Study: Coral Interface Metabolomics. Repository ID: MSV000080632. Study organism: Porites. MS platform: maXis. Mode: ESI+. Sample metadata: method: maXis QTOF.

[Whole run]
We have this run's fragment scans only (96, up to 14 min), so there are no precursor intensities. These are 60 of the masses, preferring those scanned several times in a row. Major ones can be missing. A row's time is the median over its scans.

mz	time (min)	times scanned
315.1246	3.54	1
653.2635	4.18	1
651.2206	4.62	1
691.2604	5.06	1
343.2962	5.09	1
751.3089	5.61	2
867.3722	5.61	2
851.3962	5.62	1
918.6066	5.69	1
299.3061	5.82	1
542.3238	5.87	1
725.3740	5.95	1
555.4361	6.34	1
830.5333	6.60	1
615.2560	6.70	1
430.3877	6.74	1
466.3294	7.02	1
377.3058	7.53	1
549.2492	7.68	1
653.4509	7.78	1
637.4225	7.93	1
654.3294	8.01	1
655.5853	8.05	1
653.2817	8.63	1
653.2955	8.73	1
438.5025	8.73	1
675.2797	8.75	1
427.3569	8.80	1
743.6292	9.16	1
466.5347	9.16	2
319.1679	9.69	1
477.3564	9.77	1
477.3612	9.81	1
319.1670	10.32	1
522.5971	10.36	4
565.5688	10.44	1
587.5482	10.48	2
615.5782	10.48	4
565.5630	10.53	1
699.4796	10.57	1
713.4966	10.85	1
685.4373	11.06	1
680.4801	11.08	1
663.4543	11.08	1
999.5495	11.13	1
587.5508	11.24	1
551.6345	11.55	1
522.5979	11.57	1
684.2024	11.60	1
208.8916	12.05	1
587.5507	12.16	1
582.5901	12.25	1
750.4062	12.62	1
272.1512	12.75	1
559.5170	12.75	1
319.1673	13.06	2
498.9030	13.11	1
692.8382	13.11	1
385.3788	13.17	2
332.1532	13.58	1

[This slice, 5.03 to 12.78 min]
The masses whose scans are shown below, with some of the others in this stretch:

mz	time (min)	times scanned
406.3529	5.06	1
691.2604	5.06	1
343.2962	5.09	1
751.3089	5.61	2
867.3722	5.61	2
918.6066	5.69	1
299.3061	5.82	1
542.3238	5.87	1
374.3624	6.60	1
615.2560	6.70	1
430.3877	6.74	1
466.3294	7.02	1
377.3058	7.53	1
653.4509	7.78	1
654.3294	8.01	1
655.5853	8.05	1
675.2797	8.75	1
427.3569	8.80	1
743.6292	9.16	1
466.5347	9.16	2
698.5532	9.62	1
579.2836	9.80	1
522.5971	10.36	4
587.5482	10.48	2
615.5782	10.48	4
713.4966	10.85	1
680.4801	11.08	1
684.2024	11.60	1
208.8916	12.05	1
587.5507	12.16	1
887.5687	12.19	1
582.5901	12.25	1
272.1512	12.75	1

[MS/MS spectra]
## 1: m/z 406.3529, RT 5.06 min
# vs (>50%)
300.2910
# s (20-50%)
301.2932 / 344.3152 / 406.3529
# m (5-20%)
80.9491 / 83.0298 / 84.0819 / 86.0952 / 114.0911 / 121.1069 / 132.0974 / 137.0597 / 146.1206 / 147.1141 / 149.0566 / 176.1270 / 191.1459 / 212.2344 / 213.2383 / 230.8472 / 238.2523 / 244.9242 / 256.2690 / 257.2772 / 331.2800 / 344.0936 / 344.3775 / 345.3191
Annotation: Best ion formula, uncertain: C22H48NO5+. (p = 0.84).
Possible structures for C22H47NO5 [M+H]+ (probability): CCCCCCCCCCCCN(CCOCCO)CCOCCOCCO (0.18); not listed (0.82)
Peaks: 114.0911: C6H12NO+; 137.0597: C8H9O2+; 300.2910: C18H38NO2+; 344.3152: C20H42NO3+ (C2H6O2 lost); 406.3529: C22H48NO5+ (precursor)

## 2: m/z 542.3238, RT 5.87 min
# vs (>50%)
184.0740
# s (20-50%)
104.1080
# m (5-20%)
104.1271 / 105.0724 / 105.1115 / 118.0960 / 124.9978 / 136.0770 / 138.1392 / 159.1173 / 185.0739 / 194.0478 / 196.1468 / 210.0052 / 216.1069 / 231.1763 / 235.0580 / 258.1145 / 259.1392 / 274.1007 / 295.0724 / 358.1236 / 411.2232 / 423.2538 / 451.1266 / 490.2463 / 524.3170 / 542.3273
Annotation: [M+H]+ of LPC 20:5, C28H48NO7P (rule-based lipid annotation).
Peaks: 159.1173: C12H15+; 184.0740: C5H15NO4P+; 295.0724: C14H16O5P+; 423.2538: C27H35O4+; 542.3273: C28H49NO7P+ (precursor)

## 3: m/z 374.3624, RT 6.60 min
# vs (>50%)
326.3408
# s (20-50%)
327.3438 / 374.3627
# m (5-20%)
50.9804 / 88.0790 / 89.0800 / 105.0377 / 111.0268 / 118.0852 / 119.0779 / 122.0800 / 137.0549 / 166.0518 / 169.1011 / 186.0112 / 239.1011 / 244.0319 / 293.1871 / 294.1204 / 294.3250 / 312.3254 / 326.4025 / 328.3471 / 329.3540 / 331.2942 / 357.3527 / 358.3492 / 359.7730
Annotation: Best ion formula, uncertain: C22H48NO3+.

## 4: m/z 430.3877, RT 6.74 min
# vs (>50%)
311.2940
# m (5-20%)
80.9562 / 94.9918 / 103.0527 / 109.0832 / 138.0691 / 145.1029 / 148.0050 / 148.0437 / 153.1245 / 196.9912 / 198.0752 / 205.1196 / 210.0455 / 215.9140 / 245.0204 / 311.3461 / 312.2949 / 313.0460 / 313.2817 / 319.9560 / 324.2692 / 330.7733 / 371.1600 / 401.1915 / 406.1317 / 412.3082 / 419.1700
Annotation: Best ion formula, uncertain: C25H52NO4+. Much of the strong signal is not assigned to this ion.

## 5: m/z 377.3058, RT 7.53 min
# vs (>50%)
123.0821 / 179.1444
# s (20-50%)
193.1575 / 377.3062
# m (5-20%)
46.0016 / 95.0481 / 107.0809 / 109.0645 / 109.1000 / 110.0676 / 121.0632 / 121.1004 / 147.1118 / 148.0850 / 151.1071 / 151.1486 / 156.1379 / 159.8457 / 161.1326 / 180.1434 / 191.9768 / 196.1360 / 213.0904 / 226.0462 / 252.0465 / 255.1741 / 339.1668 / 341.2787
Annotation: Best ion formula, uncertain: C24H41O3+. This spectrum alone may not be enough to confirm it.

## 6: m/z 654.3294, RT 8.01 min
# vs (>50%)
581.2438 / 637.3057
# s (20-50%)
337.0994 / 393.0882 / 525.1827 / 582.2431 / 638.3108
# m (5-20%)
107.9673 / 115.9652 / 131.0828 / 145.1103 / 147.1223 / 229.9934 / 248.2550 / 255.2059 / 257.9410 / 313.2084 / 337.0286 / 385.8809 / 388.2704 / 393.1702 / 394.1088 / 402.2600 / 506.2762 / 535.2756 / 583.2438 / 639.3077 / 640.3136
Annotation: C28H49N5NaO11+ fits the precursor's mass; [M+Na]+ of C28H49N5O11. Structure not assigned.
Peaks: 229.9934: C7H4NO8+; 255.2059: C14H27N2O2+; 525.1827: C20H30N4NaO11+; 581.2438: C24H38N4NaO11+ (C4H11N lost); 637.3057: C28H46N4NaO11+ (NH3 lost); 638.3108: C28H47N4NaO11+•

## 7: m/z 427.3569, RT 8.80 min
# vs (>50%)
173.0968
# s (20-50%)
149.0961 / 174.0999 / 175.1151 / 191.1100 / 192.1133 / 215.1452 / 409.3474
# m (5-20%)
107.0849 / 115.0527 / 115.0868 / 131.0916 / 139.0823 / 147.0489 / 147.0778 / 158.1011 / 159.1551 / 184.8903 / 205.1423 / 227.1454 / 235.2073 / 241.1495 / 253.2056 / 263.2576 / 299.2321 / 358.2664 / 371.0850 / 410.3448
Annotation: Composition C29H47O2+; not identified further. Much of the strong signal is not assigned to this ion.

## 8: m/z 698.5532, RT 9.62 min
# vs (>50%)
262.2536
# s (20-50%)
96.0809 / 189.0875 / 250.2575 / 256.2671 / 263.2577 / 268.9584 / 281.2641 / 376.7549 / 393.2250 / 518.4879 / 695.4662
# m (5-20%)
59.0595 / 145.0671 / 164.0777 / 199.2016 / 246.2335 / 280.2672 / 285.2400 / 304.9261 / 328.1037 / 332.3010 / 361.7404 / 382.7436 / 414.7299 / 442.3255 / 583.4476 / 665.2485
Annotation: A weak lead: HexCer 34:2;O2, C40H75NO8, [M+H]+. Much of the strong signal is not assigned to this ion.

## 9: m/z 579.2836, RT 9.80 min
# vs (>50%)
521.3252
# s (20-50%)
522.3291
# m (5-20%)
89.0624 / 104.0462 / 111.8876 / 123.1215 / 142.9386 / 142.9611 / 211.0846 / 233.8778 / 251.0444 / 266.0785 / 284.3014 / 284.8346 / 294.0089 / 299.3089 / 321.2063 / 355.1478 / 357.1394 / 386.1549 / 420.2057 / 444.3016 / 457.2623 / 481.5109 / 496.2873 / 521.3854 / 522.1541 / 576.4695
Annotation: No formula scored well. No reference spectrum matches.

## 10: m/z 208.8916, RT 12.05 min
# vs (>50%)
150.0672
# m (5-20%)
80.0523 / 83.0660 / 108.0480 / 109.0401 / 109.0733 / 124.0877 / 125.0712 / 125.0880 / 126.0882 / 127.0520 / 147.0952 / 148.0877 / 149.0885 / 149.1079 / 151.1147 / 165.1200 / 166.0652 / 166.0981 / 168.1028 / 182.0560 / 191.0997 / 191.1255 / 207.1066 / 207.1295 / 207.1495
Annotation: No formula scored well. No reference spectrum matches.

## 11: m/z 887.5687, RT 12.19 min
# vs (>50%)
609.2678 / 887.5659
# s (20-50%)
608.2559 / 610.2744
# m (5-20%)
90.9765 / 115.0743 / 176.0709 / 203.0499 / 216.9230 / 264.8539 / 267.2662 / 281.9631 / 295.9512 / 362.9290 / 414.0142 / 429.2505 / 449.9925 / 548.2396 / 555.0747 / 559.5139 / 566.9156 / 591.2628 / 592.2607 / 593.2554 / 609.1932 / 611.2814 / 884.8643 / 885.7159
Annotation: Best ion formula, uncertain: C55H75N4O6+.

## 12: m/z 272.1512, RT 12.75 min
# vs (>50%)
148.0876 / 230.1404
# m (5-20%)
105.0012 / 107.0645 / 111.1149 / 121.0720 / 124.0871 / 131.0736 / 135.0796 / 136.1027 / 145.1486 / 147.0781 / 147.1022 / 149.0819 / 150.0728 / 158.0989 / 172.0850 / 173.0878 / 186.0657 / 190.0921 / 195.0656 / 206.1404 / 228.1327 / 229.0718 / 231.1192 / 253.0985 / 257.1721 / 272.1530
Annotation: Neutral losses: C2H2O to 230.1404. Low-mass fragments fit 147.1022 C7H15O3+. No formula scored well. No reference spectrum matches.

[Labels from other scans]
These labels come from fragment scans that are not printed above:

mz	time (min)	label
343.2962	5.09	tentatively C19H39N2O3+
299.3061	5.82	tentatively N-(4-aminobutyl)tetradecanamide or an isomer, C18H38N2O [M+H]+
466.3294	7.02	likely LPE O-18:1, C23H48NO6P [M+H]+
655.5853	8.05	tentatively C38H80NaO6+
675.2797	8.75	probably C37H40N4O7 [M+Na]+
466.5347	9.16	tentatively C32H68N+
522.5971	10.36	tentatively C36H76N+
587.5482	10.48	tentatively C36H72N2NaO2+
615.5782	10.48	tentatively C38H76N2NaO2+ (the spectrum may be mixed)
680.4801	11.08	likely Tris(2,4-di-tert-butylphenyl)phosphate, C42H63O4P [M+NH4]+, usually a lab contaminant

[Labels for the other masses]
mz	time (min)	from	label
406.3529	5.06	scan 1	tentatively C22H48NO5+
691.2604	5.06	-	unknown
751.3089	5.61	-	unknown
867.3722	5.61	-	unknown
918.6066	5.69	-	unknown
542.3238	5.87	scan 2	LPC 20:5, C28H48NO7P [M+H]+
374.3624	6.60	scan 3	tentatively C22H48NO3+
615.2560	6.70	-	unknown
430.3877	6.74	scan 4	tentatively C25H52NO4+ (the spectrum may be mixed)
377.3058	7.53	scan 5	tentatively C24H41O3+
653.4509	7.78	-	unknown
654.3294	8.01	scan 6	probably C28H49N5O11 [M+Na]+
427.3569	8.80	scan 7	probably C29H47O2+ (the spectrum may be mixed)
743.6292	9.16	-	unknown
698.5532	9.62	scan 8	tentatively HexCer 34:2;O2, C40H75NO8 [M+H]+ (the spectrum may be mixed)
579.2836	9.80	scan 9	unknown
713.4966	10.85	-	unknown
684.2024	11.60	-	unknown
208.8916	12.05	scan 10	unknown
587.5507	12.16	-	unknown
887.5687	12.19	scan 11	tentatively C55H75N4O6+
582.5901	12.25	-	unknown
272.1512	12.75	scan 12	unknown